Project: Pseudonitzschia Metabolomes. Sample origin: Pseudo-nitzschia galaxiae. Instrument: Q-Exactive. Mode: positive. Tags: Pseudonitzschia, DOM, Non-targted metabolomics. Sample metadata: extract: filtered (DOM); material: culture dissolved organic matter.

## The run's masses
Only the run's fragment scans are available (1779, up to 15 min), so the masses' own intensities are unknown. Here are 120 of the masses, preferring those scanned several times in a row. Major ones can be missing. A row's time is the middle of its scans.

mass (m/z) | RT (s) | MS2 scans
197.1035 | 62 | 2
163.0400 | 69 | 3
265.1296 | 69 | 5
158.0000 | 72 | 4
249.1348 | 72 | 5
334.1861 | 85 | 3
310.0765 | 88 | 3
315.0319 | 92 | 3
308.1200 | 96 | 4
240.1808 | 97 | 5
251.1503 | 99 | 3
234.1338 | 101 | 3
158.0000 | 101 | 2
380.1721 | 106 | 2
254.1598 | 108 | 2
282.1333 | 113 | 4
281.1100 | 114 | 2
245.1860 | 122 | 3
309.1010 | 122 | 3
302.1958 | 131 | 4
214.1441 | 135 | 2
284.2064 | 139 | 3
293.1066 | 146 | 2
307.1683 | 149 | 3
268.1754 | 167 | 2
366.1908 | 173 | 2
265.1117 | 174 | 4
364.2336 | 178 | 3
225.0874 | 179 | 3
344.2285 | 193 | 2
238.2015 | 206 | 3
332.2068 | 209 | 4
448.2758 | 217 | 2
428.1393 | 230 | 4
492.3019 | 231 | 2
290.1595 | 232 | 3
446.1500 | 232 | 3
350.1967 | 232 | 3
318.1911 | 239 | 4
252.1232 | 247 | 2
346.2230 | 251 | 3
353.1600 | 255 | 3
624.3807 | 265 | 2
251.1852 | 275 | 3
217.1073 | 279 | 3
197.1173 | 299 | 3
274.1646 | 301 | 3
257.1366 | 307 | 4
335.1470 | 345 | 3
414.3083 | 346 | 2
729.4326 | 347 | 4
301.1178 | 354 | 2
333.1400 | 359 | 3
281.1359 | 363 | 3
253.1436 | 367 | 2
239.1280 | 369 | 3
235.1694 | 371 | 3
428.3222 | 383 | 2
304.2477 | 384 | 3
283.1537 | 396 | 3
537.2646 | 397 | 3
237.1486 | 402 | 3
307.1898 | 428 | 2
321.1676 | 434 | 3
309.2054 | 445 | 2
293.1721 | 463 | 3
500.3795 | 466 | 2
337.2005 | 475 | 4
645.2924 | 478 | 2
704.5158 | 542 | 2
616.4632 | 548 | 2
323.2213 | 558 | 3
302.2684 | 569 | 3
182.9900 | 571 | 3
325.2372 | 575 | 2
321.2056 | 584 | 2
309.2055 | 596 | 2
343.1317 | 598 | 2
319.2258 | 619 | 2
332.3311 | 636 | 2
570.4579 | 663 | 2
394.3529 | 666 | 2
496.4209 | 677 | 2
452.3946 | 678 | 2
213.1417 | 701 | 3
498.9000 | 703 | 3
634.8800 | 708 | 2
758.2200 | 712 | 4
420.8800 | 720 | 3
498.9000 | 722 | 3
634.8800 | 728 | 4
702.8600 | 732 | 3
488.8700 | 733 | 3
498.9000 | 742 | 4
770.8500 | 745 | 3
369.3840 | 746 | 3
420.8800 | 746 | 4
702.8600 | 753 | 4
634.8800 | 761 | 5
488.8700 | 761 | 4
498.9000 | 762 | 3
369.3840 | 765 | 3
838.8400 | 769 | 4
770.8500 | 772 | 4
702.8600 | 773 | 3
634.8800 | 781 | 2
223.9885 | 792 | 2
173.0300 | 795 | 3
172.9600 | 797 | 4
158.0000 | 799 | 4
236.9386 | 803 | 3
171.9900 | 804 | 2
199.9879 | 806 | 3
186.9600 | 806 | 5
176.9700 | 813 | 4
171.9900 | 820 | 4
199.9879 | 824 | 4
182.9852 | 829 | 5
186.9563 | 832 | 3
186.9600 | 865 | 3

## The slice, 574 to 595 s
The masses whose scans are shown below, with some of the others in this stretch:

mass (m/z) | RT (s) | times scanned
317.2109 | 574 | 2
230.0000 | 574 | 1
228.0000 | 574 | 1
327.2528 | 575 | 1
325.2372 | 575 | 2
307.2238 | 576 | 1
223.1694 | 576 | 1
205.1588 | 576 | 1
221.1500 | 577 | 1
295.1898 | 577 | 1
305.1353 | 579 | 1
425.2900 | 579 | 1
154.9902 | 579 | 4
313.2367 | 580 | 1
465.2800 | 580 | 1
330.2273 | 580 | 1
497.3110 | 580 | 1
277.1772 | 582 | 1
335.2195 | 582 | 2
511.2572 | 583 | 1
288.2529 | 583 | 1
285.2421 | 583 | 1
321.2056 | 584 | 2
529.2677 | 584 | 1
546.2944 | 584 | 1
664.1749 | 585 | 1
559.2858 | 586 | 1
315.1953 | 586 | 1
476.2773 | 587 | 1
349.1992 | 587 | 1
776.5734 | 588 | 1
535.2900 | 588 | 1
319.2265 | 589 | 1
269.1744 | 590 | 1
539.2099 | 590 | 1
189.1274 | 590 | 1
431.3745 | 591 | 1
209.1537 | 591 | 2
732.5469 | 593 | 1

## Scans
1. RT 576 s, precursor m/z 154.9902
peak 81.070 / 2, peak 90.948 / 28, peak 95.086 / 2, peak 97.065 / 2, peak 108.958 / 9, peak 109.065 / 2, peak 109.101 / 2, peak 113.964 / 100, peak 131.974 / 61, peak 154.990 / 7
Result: Likely iron adduct ion: FeC4H7N2O+. (p = 0.92)

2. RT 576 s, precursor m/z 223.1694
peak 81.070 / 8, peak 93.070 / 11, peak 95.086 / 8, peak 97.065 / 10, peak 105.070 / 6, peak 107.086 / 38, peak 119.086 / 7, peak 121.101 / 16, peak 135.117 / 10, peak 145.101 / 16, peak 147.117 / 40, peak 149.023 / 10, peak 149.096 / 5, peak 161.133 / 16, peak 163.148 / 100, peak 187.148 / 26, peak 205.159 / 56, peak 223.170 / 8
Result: Ion formula C14H23O2+; adduct and structure open. (p = 1.00).
Peaks:
- m/z 223.170 C14H23O2+ precursor
- m/z 205.159 C14H21O+ loss of H2O
- m/z 187.148 C14H19+ loss of 2 H2O
- m/z 163.148 C12H19+ loss of C2H4O2
- m/z 161.133 C12H17+ loss of C2H6O2
- m/z 149.096 C10H13O+ loss of C4H10O
- m/z 147.117 C11H15+ loss of C3H8O2
- m/z 145.101 C11H13+
- m/z 135.117 C10H15+ loss of C4H8O2
- m/z 121.101 C9H13+
- m/z 119.086 C9H11+
- m/z 107.086 C8H11+
- m/z 105.070 C8H9+
- m/z 97.065 C6H9O+
- m/z 95.086 C7H11+
- m/z 93.070 C7H9+
- m/z 81.070 C6H9+

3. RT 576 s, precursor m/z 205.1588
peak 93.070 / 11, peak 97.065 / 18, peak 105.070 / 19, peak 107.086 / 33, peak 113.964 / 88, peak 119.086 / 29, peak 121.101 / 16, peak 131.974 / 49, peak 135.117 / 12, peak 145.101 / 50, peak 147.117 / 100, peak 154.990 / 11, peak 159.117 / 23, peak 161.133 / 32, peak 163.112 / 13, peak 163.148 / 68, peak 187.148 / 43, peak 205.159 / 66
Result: Ion formula C14H21O+; adduct and structure open. (p = 1.00).
Peaks:
- m/z 205.159 C14H21O+ precursor
- m/z 187.148 C14H19+ loss of H2O
- m/z 163.148 C12H19+ loss of C2H2O
- m/z 163.112 C11H15O+ loss of C3H6
- m/z 161.133 C12H17+ loss of C2H4O
- m/z 159.117 C12H15+ loss of C2H6O
- m/z 147.117 C11H15+ loss of C3H6O
- m/z 145.101 C11H13+ loss of C3H8O
- m/z 135.117 C10H15+ loss of C4H6O
- m/z 121.101 C9H13+ loss of C5H8O
- m/z 119.086 C9H11+ loss of C5H10O
- m/z 107.086 C8H11+ loss of C6H10O
- m/z 105.070 C8H9+
- m/z 97.065 C6H9O+
- m/z 93.070 C7H9+

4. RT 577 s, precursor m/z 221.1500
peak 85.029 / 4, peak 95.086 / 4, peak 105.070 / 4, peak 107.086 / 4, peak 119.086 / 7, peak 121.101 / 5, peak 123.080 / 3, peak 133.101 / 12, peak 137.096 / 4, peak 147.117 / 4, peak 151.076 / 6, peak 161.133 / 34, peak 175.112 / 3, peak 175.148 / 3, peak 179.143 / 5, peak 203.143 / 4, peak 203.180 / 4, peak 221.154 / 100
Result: Fragments with one fitting formula: 95.086 C7H11+, 85.029 C4H5O2+.

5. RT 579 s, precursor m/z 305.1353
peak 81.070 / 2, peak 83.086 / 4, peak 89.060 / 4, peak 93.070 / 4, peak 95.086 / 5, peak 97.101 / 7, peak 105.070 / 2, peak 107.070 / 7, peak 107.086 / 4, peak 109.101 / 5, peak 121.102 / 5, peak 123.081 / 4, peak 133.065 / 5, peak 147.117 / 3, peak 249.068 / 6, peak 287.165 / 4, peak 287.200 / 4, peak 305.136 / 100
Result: Ion formula C15H22NaO5+; adduct and structure open. Another ion of the same compound would help confirm this. (p = 0.91).
Peaks:
- m/z 305.136 C15H22NaO5+ precursor
- m/z 147.117 C11H15+
- m/z 133.065 C9H9O+
- m/z 123.081 C8H11O+
- m/z 121.102 C9H13+
- m/z 109.101 C8H13+
- m/z 107.086 C8H11+
- m/z 107.070 C4H11O3+
- m/z 105.070 C8H9+
- m/z 97.101 C7H13+
- m/z 95.086 C7H11+
- m/z 93.070 C7H9+
- m/z 89.060 C4H9O2+
- m/z 83.086 C6H11+
- m/z 81.070 C6H9+

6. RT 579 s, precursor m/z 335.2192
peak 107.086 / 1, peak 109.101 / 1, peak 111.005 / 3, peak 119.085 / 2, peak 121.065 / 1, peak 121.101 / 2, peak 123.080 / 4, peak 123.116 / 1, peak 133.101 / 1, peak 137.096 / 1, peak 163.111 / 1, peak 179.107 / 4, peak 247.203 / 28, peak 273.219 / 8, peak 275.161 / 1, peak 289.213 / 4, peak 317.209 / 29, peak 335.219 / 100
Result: Likely formula C18H32O4 ([M+Na]+, ion C18H32NaO4+). (p = 0.95).
Peaks:
- m/z 335.219 C18H32NaO4+ precursor
- m/z 317.209 C18H30NaO3+ loss of H2O
- m/z 289.213 C17H30NaO2+ loss of CH2O2
- m/z 273.219 C17H30NaO+ loss of CH2O3
- m/z 247.203 C15H28NaO+ loss of C3H4O3
- m/z 179.107 C11H15O2+
- m/z 137.096 C9H13O+
- m/z 133.101 C10H13+
- m/z 123.080 C8H11O+
- m/z 121.101 C9H13+
- m/z 121.065 C8H9O+
- m/z 119.085 C9H11+
- m/z 111.005 C3H4NaO3+
- m/z 109.101 C8H13+
- m/z 107.086 C8H11+

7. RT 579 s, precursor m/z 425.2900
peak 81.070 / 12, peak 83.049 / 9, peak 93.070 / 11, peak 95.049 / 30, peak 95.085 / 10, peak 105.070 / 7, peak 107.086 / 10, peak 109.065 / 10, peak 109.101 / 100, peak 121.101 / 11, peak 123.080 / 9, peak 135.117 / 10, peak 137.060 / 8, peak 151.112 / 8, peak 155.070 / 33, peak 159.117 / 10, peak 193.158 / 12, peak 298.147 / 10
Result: Likely formula C24H40O6 ([M+H]+, ion C24H41O6+). (p = 0.94).
Peaks:
- m/z 193.158 C13H21O+
- m/z 159.117 C12H15+
- m/z 155.070 C8H11O3+
- m/z 151.112 C10H15O+
- m/z 137.060 C8H9O2+
- m/z 135.117 C10H15+
- m/z 123.080 C8H11O+
- m/z 121.101 C9H13+
- m/z 109.101 C8H13+
- m/z 109.065 C7H9O+
- m/z 107.086 C8H11+
- m/z 105.070 C8H9+
- m/z 95.085 C7H11+
- m/z 95.049 C6H7O+
- m/z 93.070 C7H9+
- m/z 83.049 C5H7O+
- m/z 81.070 C6H9+

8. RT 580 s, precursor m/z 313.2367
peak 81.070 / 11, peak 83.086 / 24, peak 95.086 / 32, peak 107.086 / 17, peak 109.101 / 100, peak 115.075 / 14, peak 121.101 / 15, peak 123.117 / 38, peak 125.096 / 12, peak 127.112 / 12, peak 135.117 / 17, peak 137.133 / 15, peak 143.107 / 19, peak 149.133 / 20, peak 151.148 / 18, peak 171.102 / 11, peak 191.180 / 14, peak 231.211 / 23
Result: Elutes with scan 6, and together they fit one molecule, C18H32O4, as [M+Na]+ there and [M+H]+ here. So this ion is probably C18H33O4+.
Peaks:
- m/z 231.211 C17H27+
- m/z 191.180 C14H23+
- m/z 151.148 C11H19+
- m/z 149.133 C11H17+
- m/z 137.133 C10H17+
- m/z 135.117 C10H15+
- m/z 125.096 C8H13O+
- m/z 123.117 C9H15+
- m/z 121.101 C9H13+
- m/z 109.101 C8H13+
- m/z 107.086 C8H11+
- m/z 95.086 C7H11+
- m/z 83.086 C6H11+
- m/z 81.070 C6H9+

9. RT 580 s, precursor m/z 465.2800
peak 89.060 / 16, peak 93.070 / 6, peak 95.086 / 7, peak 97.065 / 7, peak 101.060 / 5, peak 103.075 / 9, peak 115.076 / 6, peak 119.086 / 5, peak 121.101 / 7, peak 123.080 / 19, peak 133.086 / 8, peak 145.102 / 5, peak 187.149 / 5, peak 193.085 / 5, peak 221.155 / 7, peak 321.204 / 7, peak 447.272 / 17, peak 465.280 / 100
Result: Tentative composition C24H42NaO7+. This scan alone may not settle the call. (p = 0.58).
Peaks:
- m/z 465.280 C24H42NaO7+ precursor
- m/z 447.272 C24H40NaO6+ loss of H2O
- m/z 321.204 C17H30NaO4+
- m/z 221.155 C14H21O2+
- m/z 187.149 C14H19+
- m/z 145.102 C11H13+
- m/z 123.080 C8H11O+
- m/z 121.101 C9H13+
- m/z 119.086 C9H11+
- m/z 115.076 C6H11O2+
- m/z 103.075 C5H11O2+
- m/z 101.060 C5H9O2+
- m/z 97.065 C6H9O+
- m/z 95.086 C7H11+
- m/z 93.070 C7H9+

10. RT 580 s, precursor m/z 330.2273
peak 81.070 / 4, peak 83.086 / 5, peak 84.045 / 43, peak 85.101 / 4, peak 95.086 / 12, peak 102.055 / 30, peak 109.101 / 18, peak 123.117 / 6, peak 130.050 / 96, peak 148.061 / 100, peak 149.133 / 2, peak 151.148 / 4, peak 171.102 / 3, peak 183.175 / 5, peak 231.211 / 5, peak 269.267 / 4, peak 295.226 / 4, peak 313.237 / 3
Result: Putatively glutamate dodecanoic acid (C17H31NO5, [M+H]+): CCCCCCCCCCCC(=O)NC(CCC(=O)O)C(=O)O Branching and double-bond position are not determined by this spectrum.
Peaks:
- m/z 183.175 C12H23O+
- m/z 148.061 C5H10NO4+
- m/z 130.050 C5H8NO3+
- m/z 123.117 C9H15+
- m/z 109.101 C8H13+
- m/z 102.055 C4H8NO2+
- m/z 95.086 C7H11+
- m/z 85.101 C6H13+
- m/z 84.045 C4H6NO+
- m/z 83.086 C6H11+
- m/z 81.070 C6H9+

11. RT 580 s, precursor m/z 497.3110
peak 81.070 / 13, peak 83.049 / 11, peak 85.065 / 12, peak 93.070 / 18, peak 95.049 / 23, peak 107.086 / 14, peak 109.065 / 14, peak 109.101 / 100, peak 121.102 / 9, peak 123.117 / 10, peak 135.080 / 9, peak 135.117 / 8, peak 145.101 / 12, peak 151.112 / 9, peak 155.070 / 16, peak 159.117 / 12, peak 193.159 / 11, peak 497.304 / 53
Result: Tentative formulas, best first: C27H45O8+ 0.81. If C27H45O8+: fragment formulas: 193.159 C13H21O+, 159.117 C12H15+, 155.070 C8H11O3+, 151.112 C10H15O+, 145.101 C11H13+, 135.117 C10H15+, 135.080 C9H11O+, 123.117 C9H15+, 121.102 C9H13+, 109.101 C8H13+, 109.065 C7H9O+, 107.086 C8H11+, 95.049 C6H7O+, 93.070 C7H9+, 85.065 C5H9O+, 83.049 C5H7O+, 81.070 C6H9+.

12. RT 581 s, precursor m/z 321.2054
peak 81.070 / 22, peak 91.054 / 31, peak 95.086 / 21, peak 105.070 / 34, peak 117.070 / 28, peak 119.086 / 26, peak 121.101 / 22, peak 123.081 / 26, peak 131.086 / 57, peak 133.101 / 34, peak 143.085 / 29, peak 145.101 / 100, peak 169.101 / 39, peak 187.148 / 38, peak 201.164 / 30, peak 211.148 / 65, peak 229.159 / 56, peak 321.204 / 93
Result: Ion formula C19H29O4+; adduct and structure open. (p = 1.00).
Peaks:
- m/z 321.204 C19H29O4+ precursor
- m/z 229.159 C16H21O+ loss of C3H8O3
- m/z 211.148 C16H19+
- m/z 201.164 C15H21+
- m/z 187.148 C14H19+
- m/z 169.101 C13H13+
- m/z 145.101 C11H13+
- m/z 143.085 C11H11+
- m/z 133.101 C10H13+
- m/z 131.086 C10H11+
- m/z 123.081 C8H11O+
- m/z 121.101 C9H13+
- m/z 119.086 C9H11+
- m/z 117.070 C9H9+
- m/z 105.070 C8H9+
- m/z 95.086 C7H11+
- m/z 91.054 C7H7+
- m/z 81.070 C6H9+

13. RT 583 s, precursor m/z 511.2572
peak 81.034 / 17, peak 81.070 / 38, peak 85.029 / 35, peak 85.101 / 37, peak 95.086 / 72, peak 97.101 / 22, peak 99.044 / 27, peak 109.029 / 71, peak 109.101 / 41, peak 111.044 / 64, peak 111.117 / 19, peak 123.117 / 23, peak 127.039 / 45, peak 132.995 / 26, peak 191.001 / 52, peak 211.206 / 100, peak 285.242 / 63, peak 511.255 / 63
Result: Tentatively the lipid SQMG 14:0 (C23H44O11S, [M+H-H2O]+). (p = 0.50).
Peaks:
- m/z 511.255 C23H43O10S+ precursor
- m/z 285.242 C17H33O3+
- m/z 211.206 C14H27O+
- m/z 191.001 C6H7O5S+
- m/z 132.995 C4H5O3S+
- m/z 127.039 C6H7O3+
- m/z 123.117 C9H15+
- m/z 111.117 C8H15+
- m/z 111.044 C6H7O2+
- m/z 109.101 C8H13+
- m/z 109.029 C6H5O2+
- m/z 99.044 C5H7O2+
- m/z 97.101 C7H13+
- m/z 95.086 C7H11+
- m/z 85.101 C6H13+
- m/z 85.029 C4H5O2+
- m/z 81.070 C6H9+
- m/z 81.034 C5H5O+

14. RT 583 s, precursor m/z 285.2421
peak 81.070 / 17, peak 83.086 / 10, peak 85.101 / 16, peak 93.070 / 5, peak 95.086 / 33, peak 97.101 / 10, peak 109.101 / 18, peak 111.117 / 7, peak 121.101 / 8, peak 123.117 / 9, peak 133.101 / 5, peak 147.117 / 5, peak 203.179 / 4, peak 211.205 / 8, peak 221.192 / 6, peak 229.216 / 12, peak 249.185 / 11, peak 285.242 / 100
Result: Ion formula C17H33O3+; adduct and structure open. Possibly formed in the source. (p = 1.00).
Peaks:
- m/z 285.242 C17H33O3+ precursor
- m/z 229.216 C14H29O2+ loss of C3H4O
- m/z 211.205 C14H27O+ loss of C3H6O2
- m/z 203.179 C15H23+
- m/z 147.117 C11H15+
- m/z 133.101 C10H13+
- m/z 123.117 C9H15+
- m/z 121.101 C9H13+
- m/z 111.117 C8H15+
- m/z 109.101 C8H13+
- m/z 97.101 C7H13+
- m/z 95.086 C7H11+
- m/z 93.070 C7H9+
- m/z 85.101 C6H13+
- m/z 83.086 C6H11+
- m/z 81.070 C6H9+

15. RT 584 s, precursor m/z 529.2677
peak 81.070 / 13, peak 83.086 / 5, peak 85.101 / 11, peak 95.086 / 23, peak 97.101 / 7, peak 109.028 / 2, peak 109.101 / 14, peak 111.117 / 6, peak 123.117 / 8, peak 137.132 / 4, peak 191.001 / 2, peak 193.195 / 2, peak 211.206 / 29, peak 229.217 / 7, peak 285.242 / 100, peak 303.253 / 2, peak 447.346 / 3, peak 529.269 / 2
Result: Likely the lipid SQMG 14:0 (C23H44O11S, [M+H]+). (p = 0.83).
Peaks:
- m/z 529.269 C23H45O11S+ precursor
- m/z 285.242 C17H33O3+
- m/z 229.217 C14H29O2+
- m/z 211.206 C14H27O+
- m/z 123.117 C9H15+
- m/z 111.117 C8H15+
- m/z 109.101 C8H13+
- m/z 97.101 C7H13+
- m/z 95.086 C7H11+
- m/z 85.101 C6H13+
- m/z 83.086 C6H11+
- m/z 81.070 C6H9+

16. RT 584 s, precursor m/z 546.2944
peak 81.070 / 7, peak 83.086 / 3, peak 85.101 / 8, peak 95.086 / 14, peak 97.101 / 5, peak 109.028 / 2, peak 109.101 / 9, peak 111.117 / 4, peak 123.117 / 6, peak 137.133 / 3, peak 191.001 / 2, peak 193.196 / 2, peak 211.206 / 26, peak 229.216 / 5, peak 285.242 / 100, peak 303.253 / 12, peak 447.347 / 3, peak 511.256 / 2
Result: Appears at about the same time as scan 15, and the two masses fit one molecule, C23H44O11S, as [M+H]+ there and [M+NH4]+ here. Tentatively the lipid SQMG 14:0 (C23H44O11S, [M+NH4]+). (p = 0.67).
Peaks:
- m/z 303.253 C17H35O4+
- m/z 285.242 C17H33O3+
- m/z 229.216 C14H29O2+
- m/z 211.206 C14H27O+
- m/z 123.117 C9H15+
- m/z 109.101 C8H13+
- m/z 97.101 C7H13+
- m/z 95.086 C7H11+
- m/z 85.101 C6H13+
- m/z 81.070 C6H9+

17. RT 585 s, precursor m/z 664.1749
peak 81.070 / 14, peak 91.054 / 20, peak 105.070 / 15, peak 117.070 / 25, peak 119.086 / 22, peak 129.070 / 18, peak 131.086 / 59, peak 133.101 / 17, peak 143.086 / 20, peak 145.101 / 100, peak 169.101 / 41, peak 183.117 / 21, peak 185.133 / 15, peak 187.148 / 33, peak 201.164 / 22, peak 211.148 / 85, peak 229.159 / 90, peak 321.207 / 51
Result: Tentative formulas, best first: C26H34NO19+ 0.49; C19H38NO24+ 0.39; C23H38NO19S+ 0.09. Fragments with one fitting formula: 169.101 C13H13+, 145.101 C11H13+, 143.086 C11H11+, 133.101 C10H13+, 131.086 C10H11+, 129.070 C10H9+, 119.086 C9H11+, 117.070 C9H9+, 105.070 C8H9+, 91.054 C7H7+, 81.070 C6H9+. Often a marker: 91.054 (benzyl or tropylium); isomers are possible.

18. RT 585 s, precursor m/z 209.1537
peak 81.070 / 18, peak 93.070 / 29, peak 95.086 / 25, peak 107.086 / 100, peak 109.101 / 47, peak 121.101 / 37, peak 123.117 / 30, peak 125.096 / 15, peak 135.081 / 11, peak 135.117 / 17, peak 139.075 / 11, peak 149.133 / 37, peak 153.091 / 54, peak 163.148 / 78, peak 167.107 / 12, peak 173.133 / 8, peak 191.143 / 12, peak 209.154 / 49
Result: Ion formula C13H21O2+; adduct and structure open. (p = 1.00).
Peaks:
- m/z 209.154 C13H21O2+ precursor
- m/z 191.143 C13H19O+ loss of H2O
- m/z 173.133 C13H17+ loss of 2 H2O
- m/z 167.107 C10H15O2+ loss of C3H6
- m/z 163.148 C12H19+ loss of CH2O2
- m/z 153.091 C9H13O2+ loss of C4H8
- m/z 149.133 C11H17+ loss of C2H4O2
- m/z 139.075 C8H11O2+ loss of C5H10
- m/z 135.117 C10H15+ loss of C3H6O2
- m/z 135.081 C9H11O+ loss of C4H10O
- m/z 125.096 C8H13O+ loss of C5H8O
- m/z 123.117 C9H15+ loss of C4H6O2
- m/z 121.101 C9H13+ loss of C4H8O2
- m/z 109.101 C8H13+
- m/z 107.086 C8H11+
- m/z 95.086 C7H11+
- m/z 93.070 C7H9+
- m/z 81.070 C6H9+

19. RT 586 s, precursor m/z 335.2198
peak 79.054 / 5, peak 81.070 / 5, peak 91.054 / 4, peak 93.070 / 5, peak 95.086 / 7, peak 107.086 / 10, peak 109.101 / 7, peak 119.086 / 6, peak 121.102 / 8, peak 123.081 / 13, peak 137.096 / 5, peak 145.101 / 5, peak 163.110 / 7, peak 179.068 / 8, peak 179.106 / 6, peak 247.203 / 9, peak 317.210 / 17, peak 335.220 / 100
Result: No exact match. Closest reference: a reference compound, CC1=C(CCC(C)CC(=O)O)C2(C)CCCC(C)(C)C2C(=O)C1 ([M+H]+ 321.2424), shifted by +13.9793 (+O -H2). Ion C20H31O4+, neutral C20H30O4. The link is tentative.
Peaks:
- m/z 335.220 C20H31O4+ precursor
- m/z 317.210 C20H29O3+ loss of H2O
- m/z 145.101 C11H13+
- m/z 137.096 C9H13O+
- m/z 123.081 C8H11O+
- m/z 121.102 C9H13+
- m/z 119.086 C9H11+
- m/z 109.101 C8H13+
- m/z 107.086 C8H11+
- m/z 95.086 C7H11+
- m/z 93.070 C7H9+
- m/z 91.054 C7H7+
- m/z 81.070 C6H9+
- m/z 79.054 C6H7+

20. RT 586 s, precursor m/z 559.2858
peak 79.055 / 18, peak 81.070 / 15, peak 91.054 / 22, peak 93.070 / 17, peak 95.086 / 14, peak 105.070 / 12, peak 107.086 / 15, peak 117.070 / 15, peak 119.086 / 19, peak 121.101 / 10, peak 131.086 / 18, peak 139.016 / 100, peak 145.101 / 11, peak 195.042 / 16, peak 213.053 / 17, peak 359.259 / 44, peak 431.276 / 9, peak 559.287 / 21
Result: Tentative composition C28H48O7PS+. (p = 0.85).
Peaks:
- m/z 559.287 C28H48O7PS+ precursor
- m/z 431.276 C23H44O3PS+
- m/z 359.259 C23H35O3+
- m/z 213.053 C6H14O6P+
- m/z 195.042 C6H12O5P+
- m/z 145.101 C11H13+
- m/z 139.016 C3H8O4P+
- m/z 131.086 C10H11+
- m/z 121.101 C9H13+
- m/z 119.086 C9H11+
- m/z 117.070 C9H9+
- m/z 107.086 C8H11+
- m/z 105.070 C8H9+
- m/z 95.086 C7H11+
- m/z 93.070 C7H9+
- m/z 91.054 C7H7+
- m/z 81.070 C6H9+
- m/z 79.055 C6H7+

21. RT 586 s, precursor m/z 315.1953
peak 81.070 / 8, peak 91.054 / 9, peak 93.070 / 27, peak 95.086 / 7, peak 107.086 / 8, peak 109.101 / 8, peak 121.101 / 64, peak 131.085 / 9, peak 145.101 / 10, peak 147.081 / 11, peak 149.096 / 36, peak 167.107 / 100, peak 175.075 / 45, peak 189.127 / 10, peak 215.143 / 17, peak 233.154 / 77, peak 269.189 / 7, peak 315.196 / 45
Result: Ion formula C20H27O3+; adduct and structure open. (p = 1.00).
Peaks:
- m/z 315.196 C20H27O3+ precursor
- m/z 269.189 C19H25O+ loss of CH2O2
- m/z 233.154 C15H21O2+ loss of C5H6O
- m/z 215.143 C15H19O+
- m/z 189.127 C13H17O+
- m/z 175.075 C11H11O2+
- m/z 167.107 C10H15O2+
- m/z 149.096 C10H13O+
- m/z 147.081 C10H11O+
- m/z 145.101 C11H13+
- m/z 131.085 C10H11+
- m/z 121.101 C9H13+
- m/z 109.101 C8H13+
- m/z 107.086 C8H11+
- m/z 95.086 C7H11+
- m/z 93.070 C7H9+
- m/z 91.054 C7H7+
- m/z 81.070 C6H9+

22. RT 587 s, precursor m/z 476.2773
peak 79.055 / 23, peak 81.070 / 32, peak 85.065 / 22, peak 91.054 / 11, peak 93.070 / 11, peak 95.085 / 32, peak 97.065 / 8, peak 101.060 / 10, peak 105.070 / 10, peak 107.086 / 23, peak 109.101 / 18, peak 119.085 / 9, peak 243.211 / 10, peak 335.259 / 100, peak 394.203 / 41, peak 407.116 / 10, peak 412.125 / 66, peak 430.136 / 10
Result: [M+H]+ of LPE 18:3, C23H42NO7P (rule-based lipid annotation).
Peaks:
- m/z 335.259 C21H35O3+
- m/z 243.211 C18H27+
- m/z 119.085 C9H11+
- m/z 109.101 C8H13+
- m/z 107.086 C8H11+
- m/z 105.070 C8H9+
- m/z 101.060 C5H9O2+
- m/z 97.065 C6H9O+
- m/z 95.085 C7H11+
- m/z 93.070 C7H9+
- m/z 91.054 C7H7+
- m/z 85.065 C5H9O+
- m/z 81.070 C6H9+
- m/z 79.055 C6H7+

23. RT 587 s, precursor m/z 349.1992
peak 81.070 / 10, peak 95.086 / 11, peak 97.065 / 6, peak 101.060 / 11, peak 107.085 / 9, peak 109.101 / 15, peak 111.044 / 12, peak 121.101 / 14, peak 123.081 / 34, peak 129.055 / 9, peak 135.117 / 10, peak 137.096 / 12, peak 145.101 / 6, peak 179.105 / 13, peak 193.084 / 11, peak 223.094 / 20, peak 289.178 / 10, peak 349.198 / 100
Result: Tentative composition C18H30NaO5+. This scan alone may not settle the call. (p = 0.60).
Peaks:
- m/z 349.198 C18H30NaO5+ precursor
- m/z 289.178 C16H26NaO3+ loss of C2H4O2
- m/z 223.094 C10H16NaO4+
- m/z 193.084 C9H14NaO3+
- m/z 179.105 C9H16NaO2+
- m/z 145.101 C11H13+
- m/z 137.096 C9H13O+
- m/z 135.117 C10H15+
- m/z 129.055 C6H9O3+
- m/z 123.081 C8H11O+
- m/z 121.101 C9H13+
- m/z 111.044 C6H7O2+
- m/z 109.101 C8H13+
- m/z 107.085 C8H11+
- m/z 101.060 C5H9O2+
- m/z 97.065 C6H9O+
- m/z 95.086 C7H11+
- m/z 81.070 C6H9+

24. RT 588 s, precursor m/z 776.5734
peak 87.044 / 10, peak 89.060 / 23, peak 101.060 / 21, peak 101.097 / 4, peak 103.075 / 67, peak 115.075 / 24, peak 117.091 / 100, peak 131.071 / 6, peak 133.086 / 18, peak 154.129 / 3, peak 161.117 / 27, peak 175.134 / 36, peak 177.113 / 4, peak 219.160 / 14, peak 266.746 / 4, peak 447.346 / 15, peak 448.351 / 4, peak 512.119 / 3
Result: Likely formula C38H78O14 ([M+NH4]+, ion C38H82NO14+). (p = 0.77).
Possible structures for C38H78O14 [M+NH4]+ (probability):
- CCOCC(O)COC(C)COC(C)COC(C)COC(C)COC(C)COC(C)COC(C)COC(C)COC(C)COC(C)COC(C)CO (0.13)
- CC(O)COC(C)COC(C)COC(C)COC(C)COC(C)COC(C)COC(C)COC(C)COC(C)COC(C)COC(C)COCCO (in silico) (0.08)
- CC(CO)OCC(C)OCC(C)OCC(C)OCC(C)OCC(C)OCC(C)OCC(C)OCC(C)OCC(C)OCC(C)OCC(C)OCCO (in silico) (0.06)
- something else (0.73)
Peaks:
- m/z 219.160 C11H23O4+
- m/z 175.134 C9H19O3+
- m/z 161.117 C8H17O3+
- m/z 133.086 C6H13O3+
- m/z 131.071 C6H11O3+
- m/z 117.091 C6H13O2+
- m/z 115.075 C6H11O2+
- m/z 103.075 C5H11O2+
- m/z 101.097 C6H13O+
- m/z 101.060 C5H9O2+
- m/z 89.060 C4H9O2+
- m/z 87.044 C4H7O2+

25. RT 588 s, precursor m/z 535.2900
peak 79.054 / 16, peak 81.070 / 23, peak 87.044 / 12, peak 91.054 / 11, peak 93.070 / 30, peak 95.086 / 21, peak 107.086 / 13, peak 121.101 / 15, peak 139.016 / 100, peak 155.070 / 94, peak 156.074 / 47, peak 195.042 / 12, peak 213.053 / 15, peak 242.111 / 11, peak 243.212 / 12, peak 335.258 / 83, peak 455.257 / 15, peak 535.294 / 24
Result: Fragments with one fitting formula: 155.070 C8H11O3+, 121.101 C9H13+, 107.086 C8H11+, 95.086 C7H11+, 93.070 C7H9+, 91.054 C7H7+, 87.044 C4H7O2+, 81.070 C6H9+, 79.054 C6H7+.

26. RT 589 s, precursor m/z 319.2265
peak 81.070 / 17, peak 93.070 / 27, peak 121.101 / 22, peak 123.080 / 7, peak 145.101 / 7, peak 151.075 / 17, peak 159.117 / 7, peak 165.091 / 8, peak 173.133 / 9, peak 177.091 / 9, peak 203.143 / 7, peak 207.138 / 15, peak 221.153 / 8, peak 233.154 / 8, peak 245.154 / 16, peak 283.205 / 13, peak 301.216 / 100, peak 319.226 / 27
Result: Ion formula C20H31O3+; adduct and structure open. (p = 1.00).
Peaks:
- m/z 319.226 C20H31O3+ precursor
- m/z 301.216 C20H29O2+ loss of H2O
- m/z 283.205 C20H27O+ loss of 2 H2O
- m/z 245.154 C16H21O2+ loss of C4H10O
- m/z 233.154 C15H21O2+ loss of C5H10O
- m/z 221.153 C14H21O2+ loss of C6H10O
- m/z 207.138 C13H19O2+
- m/z 203.143 C14H19O+
- m/z 177.091 C11H13O2+
- m/z 173.133 C13H17+
- m/z 165.091 C10H13O2+
- m/z 159.117 C12H15+
- m/z 151.075 C9H11O2+
- m/z 145.101 C11H13+
- m/z 123.080 C8H11O+
- m/z 121.101 C9H13+
- m/z 93.070 C7H9+
- m/z 81.070 C6H9+

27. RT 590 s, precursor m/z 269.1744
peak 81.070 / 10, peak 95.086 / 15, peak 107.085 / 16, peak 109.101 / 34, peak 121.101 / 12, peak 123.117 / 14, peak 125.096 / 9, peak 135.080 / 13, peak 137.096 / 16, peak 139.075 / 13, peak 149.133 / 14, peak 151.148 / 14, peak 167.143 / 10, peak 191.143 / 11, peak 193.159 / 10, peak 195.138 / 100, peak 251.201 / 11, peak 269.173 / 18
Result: Likely formula C15H24O4 ([M+H]+, ion C15H25O4+). (p = 0.90).
Peaks:
- m/z 269.173 C15H25O4+ precursor
- m/z 195.138 C12H19O2+ loss of C3H6O2
- m/z 193.159 C13H21O+ loss of C2H4O3
- m/z 191.143 C13H19O+ loss of C2H6O3
- m/z 167.143 C11H19O+
- m/z 151.148 C11H19+
- m/z 149.133 C11H17+
- m/z 139.075 C8H11O2+
- m/z 137.096 C9H13O+
- m/z 135.080 C9H11O+
- m/z 125.096 C8H13O+
- m/z 123.117 C9H15+
- m/z 121.101 C9H13+
- m/z 109.101 C8H13+
- m/z 107.085 C8H11+
- m/z 95.086 C7H11+
- m/z 81.070 C6H9+

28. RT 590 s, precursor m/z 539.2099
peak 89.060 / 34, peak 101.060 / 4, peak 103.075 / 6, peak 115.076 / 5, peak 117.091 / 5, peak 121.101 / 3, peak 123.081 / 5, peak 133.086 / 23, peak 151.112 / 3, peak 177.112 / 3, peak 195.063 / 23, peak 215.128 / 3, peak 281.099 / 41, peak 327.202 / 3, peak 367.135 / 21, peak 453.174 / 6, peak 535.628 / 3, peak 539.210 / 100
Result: Tentative composition C24H36NaO12+. Another ion of the same compound would help confirm this. (p = 0.85).
Peaks:
- m/z 539.210 C24H36NaO12+ precursor
- m/z 453.174 C20H30NaO10+ loss of C4H6O2
- m/z 367.135 C16H24NaO8+
- m/z 327.202 C14H31O8+
- m/z 281.099 C12H18NaO6+
- m/z 215.128 C11H19O4+
- m/z 195.063 C8H12NaO4+
- m/z 177.112 C8H17O4+
- m/z 151.112 C10H15O+
- m/z 133.086 C6H13O3+
- m/z 123.081 C8H11O+
- m/z 121.101 C9H13+
- m/z 117.091 C6H13O2+
- m/z 115.076 C6H11O2+
- m/z 103.075 C5H11O2+
- m/z 101.060 C5H9O2+
- m/z 89.060 C4H9O2+

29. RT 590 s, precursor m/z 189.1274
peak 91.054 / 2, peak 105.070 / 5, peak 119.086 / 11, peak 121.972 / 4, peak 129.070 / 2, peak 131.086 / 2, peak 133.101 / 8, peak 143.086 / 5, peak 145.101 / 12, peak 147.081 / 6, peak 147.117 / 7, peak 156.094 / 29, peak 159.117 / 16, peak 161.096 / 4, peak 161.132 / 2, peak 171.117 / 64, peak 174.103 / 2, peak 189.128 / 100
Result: Ion formula C13H17O+; adduct and structure open. (p = 1.00).
Peaks:
- m/z 189.128 C13H17O+ precursor
- m/z 171.117 C13H15+ loss of H2O
- m/z 161.096 C11H13O+ loss of C2H4
- m/z 159.117 C12H15+ loss of CH2O
- m/z 156.094 C12H12+•
- m/z 147.117 C11H15+ loss of C2H2O
- m/z 147.081 C10H11O+ loss of C3H6
- m/z 145.101 C11H13+ loss of C2H4O
- m/z 143.086 C11H11+ loss of C2H6O
- m/z 133.101 C10H13+ loss of C3H4O
- m/z 119.086 C9H11+ loss of C4H6O
- m/z 105.070 C8H9+ loss of C5H8O

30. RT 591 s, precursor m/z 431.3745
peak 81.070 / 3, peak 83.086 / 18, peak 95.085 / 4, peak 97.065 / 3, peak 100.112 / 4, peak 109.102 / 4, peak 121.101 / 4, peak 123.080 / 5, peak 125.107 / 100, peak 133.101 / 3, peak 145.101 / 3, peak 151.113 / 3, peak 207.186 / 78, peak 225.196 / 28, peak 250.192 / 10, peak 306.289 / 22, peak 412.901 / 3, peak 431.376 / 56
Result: Tentatively 1,3-dicyclohexyl-1-(N,N'-dicyclohexylcarbamimidoyl)urea, O=C(NC1CCCCC1)N(C(=NC1CCCCC1)NC1CCCCC1)C1CCCCC1 (C26H46N4O, [M+H]+). (p = 0.51). Class: Organic carbonic acids and derivatives.
Possible structures for C26H46N4O [M+H]+ (probability):
- 1,3-dicyclohexyl-1-(N,N'-dicyclohexylcarbamimidoyl)urea, O=C(NC1CCCCC1)N(C(=NC1CCCCC1)NC1CCCCC1)C1CCCCC1 (0.51)
- C1CCC(N=C(NC2CCCCC2)OC(=NC2CCCCC2)NC2CCCCC2)CC1 (0.05)
- something else (0.44)
Peaks:
- m/z 431.376 C26H47N4O+ precursor
- m/z 250.192 C14H24N3O+
- m/z 225.196 C13H25N2O+
- m/z 207.186 C13H23N2+
- m/z 125.107 C7H13N2+
- m/z 123.080 C8H11O+
- m/z 95.085 C7H11+
- m/z 83.086 C6H11+

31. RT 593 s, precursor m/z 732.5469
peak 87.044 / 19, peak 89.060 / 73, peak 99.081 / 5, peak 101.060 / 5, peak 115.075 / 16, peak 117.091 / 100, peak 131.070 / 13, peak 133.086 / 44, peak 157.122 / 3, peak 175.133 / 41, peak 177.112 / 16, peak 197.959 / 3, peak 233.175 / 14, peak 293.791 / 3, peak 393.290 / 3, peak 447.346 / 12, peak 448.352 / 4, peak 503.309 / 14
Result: Likely formula C36H74O13 ([M+NH4]+, ion C36H78NO13+). (p = 0.79). Class: Organooxygen compounds.
Peaks:
- m/z 503.309 C22H47O12+
- m/z 233.175 C12H25O4+
- m/z 177.112 C8H17O4+
- m/z 175.133 C9H19O3+
- m/z 133.086 C6H13O3+
- m/z 131.070 C6H11O3+
- m/z 117.091 C6H13O2+
- m/z 115.075 C6H11O2+
- m/z 101.060 C5H9O2+
- m/z 99.081 C6H11O+
- m/z 89.060 C4H9O2+
- m/z 87.044 C4H7O2+

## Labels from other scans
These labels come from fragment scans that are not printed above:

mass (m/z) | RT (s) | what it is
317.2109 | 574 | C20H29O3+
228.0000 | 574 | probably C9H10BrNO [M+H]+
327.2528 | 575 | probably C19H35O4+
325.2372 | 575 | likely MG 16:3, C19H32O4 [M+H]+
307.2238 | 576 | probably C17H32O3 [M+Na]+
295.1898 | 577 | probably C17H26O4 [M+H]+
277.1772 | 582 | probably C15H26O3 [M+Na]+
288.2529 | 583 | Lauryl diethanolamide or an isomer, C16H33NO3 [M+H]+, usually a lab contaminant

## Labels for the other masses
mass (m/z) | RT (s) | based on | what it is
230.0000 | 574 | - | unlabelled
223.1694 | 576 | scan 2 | C14H23O2+
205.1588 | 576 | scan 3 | C14H21O+
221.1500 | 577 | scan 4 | unlabelled
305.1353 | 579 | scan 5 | probably C15H22NaO5+
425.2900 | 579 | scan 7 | probably C24H40O6 [M+H]+
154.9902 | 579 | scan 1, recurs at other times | probably an iron adduct ion (perhaps background, or a peak's tail)
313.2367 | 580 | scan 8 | probably C18H32O4 [M+H]+
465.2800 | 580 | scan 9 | tentatively C24H42NaO7+
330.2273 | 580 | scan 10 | putatively glutamate dodecanoic acid or an isomer, C17H31NO5 [M+H]+
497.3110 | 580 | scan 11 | unlabelled
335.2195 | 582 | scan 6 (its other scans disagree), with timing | probably [M+Na]+ of the molecule that gives 313.2367 (C18H32O4)
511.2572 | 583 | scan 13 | tentatively SQMG 14:0, C23H44O11S [M+H-H2O]+
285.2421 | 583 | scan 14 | C17H33O3+
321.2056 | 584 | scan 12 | C19H29O4+
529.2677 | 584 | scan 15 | likely SQMG 14:0, C23H44O11S [M+H]+
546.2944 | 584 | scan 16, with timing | probably [M+NH4]+ of the molecule that gives 529.2677 (likely SQMG 14:0)
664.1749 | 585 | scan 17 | unlabelled
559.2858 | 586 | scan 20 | tentatively C28H48O7PS+
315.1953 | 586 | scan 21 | C20H27O3+
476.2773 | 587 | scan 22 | LPE 18:3, C23H42NO7P [M+H]+
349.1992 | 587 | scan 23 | tentatively C18H30NaO5+
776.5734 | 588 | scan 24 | probably C38H78O14 [M+NH4]+
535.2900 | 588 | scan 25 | unlabelled
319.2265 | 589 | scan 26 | C20H31O3+
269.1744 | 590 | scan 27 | probably C15H24O4 [M+H]+
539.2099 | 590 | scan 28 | tentatively C24H36NaO12+
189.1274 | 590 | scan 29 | C13H17O+
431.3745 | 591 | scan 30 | tentatively 1,3-dicyclohexyl-1-(N,N'-dicyclohexylcarbamimidoyl)urea, C26H46N4O [M+H]+
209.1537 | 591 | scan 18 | C13H21O2+
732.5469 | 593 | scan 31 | probably C36H74O13 [M+NH4]+

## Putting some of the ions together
- At 580 s, 2 masses probably come from one molecule, C18H32O4: 313.2367 [M+H]+ and 335.2195 [M+Na]+.
- At 584 s, 2 masses probably come from one molecule, likely SQMG 14:0 (C23H44O11S): 529.2677 [M+H]+ and 546.2944 [M+NH4]+.